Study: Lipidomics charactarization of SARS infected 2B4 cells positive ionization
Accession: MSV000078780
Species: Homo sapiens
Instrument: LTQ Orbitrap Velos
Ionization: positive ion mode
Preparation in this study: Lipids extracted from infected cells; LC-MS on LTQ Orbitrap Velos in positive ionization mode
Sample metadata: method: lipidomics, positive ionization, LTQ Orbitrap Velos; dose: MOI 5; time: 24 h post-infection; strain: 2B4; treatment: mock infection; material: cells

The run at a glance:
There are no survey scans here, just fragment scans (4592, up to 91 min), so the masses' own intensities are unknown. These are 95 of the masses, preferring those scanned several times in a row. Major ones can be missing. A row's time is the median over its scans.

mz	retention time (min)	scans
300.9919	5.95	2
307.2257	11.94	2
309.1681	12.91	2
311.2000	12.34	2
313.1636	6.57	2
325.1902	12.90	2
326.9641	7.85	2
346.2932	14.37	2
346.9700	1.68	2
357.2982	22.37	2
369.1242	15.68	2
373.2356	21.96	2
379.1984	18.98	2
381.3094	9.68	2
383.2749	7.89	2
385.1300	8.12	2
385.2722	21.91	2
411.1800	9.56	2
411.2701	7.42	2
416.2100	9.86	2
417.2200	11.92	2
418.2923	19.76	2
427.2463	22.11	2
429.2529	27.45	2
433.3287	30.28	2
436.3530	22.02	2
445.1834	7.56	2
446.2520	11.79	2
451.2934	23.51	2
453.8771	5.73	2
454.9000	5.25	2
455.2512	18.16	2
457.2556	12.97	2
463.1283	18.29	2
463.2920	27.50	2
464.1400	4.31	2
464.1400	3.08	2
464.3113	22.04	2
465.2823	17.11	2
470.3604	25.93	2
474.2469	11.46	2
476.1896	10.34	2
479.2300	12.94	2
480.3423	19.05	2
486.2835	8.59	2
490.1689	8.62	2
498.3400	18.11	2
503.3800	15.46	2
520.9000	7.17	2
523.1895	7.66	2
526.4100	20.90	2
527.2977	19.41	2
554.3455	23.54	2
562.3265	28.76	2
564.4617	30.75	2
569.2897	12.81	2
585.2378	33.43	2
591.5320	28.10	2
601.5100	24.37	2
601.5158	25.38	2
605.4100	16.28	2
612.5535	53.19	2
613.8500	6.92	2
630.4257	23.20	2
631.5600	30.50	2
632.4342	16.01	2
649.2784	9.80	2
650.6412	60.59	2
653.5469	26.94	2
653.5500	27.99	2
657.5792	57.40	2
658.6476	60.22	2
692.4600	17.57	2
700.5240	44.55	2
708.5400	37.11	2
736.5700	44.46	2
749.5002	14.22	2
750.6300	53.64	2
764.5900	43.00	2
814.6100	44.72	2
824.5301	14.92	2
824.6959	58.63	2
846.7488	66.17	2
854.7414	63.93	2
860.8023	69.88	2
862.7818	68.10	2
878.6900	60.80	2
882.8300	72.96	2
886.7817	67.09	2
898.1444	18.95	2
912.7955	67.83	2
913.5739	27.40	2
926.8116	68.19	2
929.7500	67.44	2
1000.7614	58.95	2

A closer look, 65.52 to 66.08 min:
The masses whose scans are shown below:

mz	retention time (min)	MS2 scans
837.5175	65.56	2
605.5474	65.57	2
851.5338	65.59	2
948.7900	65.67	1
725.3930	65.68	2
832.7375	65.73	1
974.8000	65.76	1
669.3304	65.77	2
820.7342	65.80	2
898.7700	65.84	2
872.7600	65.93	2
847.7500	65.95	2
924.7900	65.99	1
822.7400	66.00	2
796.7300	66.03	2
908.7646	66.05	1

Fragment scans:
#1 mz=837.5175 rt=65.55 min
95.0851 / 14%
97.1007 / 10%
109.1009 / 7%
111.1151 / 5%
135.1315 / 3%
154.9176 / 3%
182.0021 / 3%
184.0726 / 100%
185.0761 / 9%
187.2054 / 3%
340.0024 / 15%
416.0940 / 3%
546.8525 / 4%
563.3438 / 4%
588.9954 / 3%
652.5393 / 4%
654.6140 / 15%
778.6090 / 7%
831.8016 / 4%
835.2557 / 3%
Small ions: 109.1009 C8H13+, 97.1007 C7H13+, 95.0851 C7H11+. No confident formula. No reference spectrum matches.

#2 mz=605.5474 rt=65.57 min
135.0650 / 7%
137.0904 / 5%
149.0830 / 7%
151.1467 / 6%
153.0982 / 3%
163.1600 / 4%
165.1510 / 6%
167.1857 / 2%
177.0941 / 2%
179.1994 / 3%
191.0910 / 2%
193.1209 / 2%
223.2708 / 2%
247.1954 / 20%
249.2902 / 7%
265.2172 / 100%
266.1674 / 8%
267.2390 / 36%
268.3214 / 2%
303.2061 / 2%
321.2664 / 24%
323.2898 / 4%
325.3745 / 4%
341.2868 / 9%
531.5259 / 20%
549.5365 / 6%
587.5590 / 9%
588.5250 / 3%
Best ion formula, uncertain: C39H73O4+.

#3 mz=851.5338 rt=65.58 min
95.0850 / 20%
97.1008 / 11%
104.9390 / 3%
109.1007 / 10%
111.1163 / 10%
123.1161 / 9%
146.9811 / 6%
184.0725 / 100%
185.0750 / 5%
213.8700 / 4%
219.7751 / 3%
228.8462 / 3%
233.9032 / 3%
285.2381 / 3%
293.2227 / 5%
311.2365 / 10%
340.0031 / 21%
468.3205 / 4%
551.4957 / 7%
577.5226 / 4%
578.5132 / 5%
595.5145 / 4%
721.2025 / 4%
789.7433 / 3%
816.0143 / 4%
Small ions: 123.1161 C9H15+, 111.1163 C8H15+, 109.1007 C8H13+, 97.1008 C7H13+, 95.0850 C7H11+. No confident formula. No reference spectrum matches.

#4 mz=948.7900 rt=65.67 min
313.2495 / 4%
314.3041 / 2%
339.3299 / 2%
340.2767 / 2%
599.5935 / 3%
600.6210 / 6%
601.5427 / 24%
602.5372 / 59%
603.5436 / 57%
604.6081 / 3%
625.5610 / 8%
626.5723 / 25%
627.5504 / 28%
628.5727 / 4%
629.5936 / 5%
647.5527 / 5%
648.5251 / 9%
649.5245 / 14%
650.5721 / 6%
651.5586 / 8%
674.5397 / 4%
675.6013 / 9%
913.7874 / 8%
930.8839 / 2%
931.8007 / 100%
Best ion formula, uncertain: C61H104NO6+. What was isolated is the M+2 isotope of that ion.

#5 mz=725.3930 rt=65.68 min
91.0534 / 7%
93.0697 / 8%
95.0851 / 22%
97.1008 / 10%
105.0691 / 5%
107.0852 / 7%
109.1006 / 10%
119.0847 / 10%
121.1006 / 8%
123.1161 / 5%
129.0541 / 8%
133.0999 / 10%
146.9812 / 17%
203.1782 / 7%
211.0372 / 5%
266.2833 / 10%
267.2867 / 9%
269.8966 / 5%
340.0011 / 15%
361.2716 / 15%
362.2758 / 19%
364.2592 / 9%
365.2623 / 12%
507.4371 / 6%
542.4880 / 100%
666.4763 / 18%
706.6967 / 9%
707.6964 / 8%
Small ions: 129.0541 C6H9O3+, 121.1006 C9H13+, 119.0847 C9H11+, 109.1006 C8H13+, 107.0852 C8H11+, 105.0691 C8H9+, 97.1008 C7H13+, 95.0851 C7H11+, 93.0697 C7H9+, 91.0534 C7H7+. No confident formula. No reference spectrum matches.

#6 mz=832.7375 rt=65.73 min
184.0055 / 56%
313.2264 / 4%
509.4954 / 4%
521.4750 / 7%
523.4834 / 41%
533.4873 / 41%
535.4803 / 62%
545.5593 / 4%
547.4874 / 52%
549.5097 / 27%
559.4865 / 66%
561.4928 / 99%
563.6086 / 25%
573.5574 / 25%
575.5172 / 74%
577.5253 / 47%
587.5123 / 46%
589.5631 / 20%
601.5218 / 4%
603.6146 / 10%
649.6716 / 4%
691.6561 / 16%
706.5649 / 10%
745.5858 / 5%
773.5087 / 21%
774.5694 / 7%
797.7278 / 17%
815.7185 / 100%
Best ion formula, uncertain: C52H98NO6+. This scan alone may not settle the call.

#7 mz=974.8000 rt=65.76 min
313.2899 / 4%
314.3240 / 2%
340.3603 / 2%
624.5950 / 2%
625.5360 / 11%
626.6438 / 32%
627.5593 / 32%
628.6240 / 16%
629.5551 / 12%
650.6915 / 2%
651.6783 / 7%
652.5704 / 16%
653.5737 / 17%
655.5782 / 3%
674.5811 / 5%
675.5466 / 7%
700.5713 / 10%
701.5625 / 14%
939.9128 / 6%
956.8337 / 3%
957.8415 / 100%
Best ion formula, uncertain: C63H106NO6+. What was isolated is the M+2 isotope of that ion.

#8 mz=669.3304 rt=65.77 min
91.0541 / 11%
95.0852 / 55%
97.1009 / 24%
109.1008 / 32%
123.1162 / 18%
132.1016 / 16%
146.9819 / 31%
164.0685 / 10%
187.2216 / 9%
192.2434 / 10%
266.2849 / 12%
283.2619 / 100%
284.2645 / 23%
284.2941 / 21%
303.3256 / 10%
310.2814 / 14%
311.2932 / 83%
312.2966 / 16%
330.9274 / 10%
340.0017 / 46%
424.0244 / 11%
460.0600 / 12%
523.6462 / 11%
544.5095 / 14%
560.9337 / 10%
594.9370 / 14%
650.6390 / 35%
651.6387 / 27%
Best ion formula, uncertain: C30H53O16+.

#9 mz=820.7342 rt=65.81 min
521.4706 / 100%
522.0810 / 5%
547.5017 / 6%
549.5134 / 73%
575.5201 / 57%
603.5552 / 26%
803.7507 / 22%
Best ion formula, uncertain: C51H98NO6+.

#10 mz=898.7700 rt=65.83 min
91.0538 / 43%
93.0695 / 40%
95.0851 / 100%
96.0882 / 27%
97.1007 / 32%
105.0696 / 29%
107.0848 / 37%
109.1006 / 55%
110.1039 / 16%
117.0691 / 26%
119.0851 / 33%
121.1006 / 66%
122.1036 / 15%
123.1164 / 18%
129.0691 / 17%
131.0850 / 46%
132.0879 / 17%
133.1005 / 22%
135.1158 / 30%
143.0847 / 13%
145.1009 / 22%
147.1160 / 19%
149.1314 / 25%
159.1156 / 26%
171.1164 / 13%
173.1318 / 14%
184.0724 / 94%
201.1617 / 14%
Small ions: 173.1318 C13H17+, 171.1164 C13H15+, 159.1156 C12H15+, 149.1314 C11H17+, 147.1160 C11H15+, 145.1009 C11H13+, 143.0847 C11H11+, 135.1158 C10H15+, 133.1005 C10H13+, 131.0850 C10H11+, 129.0691 C10H9+, 123.1164 C9H15+, 121.1006 C9H13+, 119.0851 C9H11+, 117.0691 C9H9+, 109.1006 C8H13+, 107.0848 C8H11+, 105.0696 C8H9+, 97.1007 C7H13+, 95.0851 C7H11+, 93.0695 C7H9+, 91.0538 C7H7+. Often a marker: 91.0538 (benzyl or tropylium); isomers are possible. No confident formula. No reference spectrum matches.

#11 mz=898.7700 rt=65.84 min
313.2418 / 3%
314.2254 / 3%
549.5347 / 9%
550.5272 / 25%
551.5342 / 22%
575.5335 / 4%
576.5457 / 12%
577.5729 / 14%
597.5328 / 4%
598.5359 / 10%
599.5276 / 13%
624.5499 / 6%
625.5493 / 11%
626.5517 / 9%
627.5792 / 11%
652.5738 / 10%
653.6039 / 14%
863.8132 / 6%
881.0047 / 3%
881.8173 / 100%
Best ion formula, uncertain: C57H102NO6+. What was isolated is the M+2 isotope of that ion.

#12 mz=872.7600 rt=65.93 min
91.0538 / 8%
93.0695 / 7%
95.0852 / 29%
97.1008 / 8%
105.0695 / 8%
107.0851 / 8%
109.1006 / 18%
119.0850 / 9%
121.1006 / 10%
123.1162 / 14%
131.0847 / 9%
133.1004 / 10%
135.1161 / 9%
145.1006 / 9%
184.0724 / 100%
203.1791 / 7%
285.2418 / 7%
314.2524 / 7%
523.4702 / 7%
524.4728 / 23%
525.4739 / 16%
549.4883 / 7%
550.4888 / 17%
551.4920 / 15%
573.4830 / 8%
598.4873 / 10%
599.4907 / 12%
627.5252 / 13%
Small ions: 145.1006 C11H13+, 135.1161 C10H15+, 133.1004 C10H13+, 131.0847 C10H11+, 123.1162 C9H15+, 121.1006 C9H13+, 119.0850 C9H11+, 109.1006 C8H13+, 107.0851 C8H11+, 105.0695 C8H9+, 97.1008 C7H13+, 95.0852 C7H11+, 93.0695 C7H9+, 91.0538 C7H7+. No confident formula. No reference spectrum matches.

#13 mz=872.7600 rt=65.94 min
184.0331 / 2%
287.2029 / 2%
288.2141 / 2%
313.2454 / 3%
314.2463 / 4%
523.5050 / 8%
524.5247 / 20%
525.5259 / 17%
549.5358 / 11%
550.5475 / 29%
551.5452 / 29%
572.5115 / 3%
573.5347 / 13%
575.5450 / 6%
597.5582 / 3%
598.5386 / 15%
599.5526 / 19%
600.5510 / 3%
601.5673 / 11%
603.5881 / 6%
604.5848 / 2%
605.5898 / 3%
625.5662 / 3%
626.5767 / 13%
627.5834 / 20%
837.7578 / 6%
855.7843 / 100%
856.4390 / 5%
Best ion formula, uncertain: C55H100NO6+. What was isolated is the M+2 isotope of that ion.

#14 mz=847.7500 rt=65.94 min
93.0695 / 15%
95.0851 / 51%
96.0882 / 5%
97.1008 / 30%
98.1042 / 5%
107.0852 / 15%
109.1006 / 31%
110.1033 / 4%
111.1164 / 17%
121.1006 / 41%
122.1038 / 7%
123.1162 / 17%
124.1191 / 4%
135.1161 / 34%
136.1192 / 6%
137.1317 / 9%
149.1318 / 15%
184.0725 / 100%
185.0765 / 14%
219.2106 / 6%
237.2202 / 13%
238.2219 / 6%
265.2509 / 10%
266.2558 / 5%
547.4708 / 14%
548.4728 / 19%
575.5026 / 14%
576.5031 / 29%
Small ions: 149.1318 C11H17+, 137.1317 C10H17+, 135.1161 C10H15+, 123.1162 C9H15+, 121.1006 C9H13+, 111.1164 C8H15+, 109.1006 C8H13+, 107.0852 C8H11+, 97.1008 C7H13+, 95.0851 C7H11+, 93.0695 C7H9+. No confident formula. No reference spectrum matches.

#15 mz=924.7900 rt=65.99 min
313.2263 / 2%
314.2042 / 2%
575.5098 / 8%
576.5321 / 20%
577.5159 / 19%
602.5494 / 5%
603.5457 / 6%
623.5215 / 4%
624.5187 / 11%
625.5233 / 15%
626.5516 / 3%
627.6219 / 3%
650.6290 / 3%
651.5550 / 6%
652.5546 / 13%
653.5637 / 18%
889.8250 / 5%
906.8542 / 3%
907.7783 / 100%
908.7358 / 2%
Composition C59H104NO6+; not identified further. What was isolated is the M+2 isotope of that ion.

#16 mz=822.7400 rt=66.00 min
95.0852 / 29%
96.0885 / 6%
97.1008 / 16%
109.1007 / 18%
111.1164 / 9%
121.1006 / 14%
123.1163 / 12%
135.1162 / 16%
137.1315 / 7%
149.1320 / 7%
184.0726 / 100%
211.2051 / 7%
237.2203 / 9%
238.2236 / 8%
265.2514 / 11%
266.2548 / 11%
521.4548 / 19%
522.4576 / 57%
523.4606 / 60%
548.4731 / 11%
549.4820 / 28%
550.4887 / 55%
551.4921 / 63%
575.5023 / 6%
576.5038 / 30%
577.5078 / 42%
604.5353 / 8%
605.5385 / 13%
Small ions: 149.1320 C11H17+, 137.1315 C10H17+, 135.1162 C10H15+, 123.1163 C9H15+, 121.1006 C9H13+, 111.1164 C8H15+, 109.1007 C8H13+, 97.1008 C7H13+, 95.0852 C7H11+. No confident formula. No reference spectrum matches.

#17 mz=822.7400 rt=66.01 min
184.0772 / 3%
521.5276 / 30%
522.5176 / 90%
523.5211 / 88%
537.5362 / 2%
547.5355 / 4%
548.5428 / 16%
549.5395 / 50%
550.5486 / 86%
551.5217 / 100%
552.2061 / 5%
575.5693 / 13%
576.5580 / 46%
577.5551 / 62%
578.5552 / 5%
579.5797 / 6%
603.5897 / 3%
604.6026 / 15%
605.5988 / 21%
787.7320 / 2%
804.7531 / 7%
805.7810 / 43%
Best ion formula, uncertain: C51H98NO6+. What was isolated is the M+2 isotope of that ion.

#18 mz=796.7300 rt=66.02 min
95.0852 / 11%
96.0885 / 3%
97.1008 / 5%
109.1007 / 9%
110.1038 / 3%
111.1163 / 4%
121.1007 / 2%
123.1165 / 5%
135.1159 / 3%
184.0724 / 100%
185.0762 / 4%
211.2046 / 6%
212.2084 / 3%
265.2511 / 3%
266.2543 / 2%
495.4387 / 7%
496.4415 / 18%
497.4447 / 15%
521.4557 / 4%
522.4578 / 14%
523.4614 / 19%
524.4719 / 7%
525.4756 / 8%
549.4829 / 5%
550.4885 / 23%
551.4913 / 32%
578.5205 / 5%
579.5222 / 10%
Small ions: 123.1165 C9H15+, 109.1007 C8H13+, 97.1008 C7H13+, 95.0852 C7H11+. No confident formula. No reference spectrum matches.

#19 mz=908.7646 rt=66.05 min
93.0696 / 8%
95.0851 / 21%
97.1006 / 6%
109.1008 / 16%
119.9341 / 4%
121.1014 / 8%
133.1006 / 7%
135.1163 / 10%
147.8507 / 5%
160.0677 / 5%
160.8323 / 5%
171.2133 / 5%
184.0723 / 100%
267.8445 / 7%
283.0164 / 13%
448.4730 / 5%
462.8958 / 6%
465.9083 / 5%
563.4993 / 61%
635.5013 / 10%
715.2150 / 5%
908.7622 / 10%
Small ions: 135.1163 C10H15+, 133.1006 C10H13+, 121.1014 C9H13+, 109.1008 C8H13+, 97.1006 C7H13+, 95.0851 C7H11+, 93.0696 C7H9+. No confident formula. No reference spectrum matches.

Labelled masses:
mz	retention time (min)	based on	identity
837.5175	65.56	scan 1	no label
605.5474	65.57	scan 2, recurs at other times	tentatively C39H73O4+ (perhaps background, or a peak's tail)
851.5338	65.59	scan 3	no label
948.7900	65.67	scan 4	perhaps an isotope peak of C61H104NO6+
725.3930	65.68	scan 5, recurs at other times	no label (perhaps background, or a peak's tail)
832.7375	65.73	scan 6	tentatively C52H98NO6+
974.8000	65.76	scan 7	perhaps an isotope peak of C63H106NO6+
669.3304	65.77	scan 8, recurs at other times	tentatively C30H53O16+ (perhaps background, or a peak's tail)
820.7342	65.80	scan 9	tentatively C51H98NO6+
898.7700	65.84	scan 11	perhaps an isotope peak of C57H102NO6+
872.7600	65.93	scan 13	perhaps an isotope peak of C55H100NO6+
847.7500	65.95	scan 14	no label
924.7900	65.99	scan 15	perhaps an isotope peak of C59H104NO6+
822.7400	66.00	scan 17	perhaps an isotope peak of C51H98NO6+
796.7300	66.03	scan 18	no label
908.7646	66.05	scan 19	no label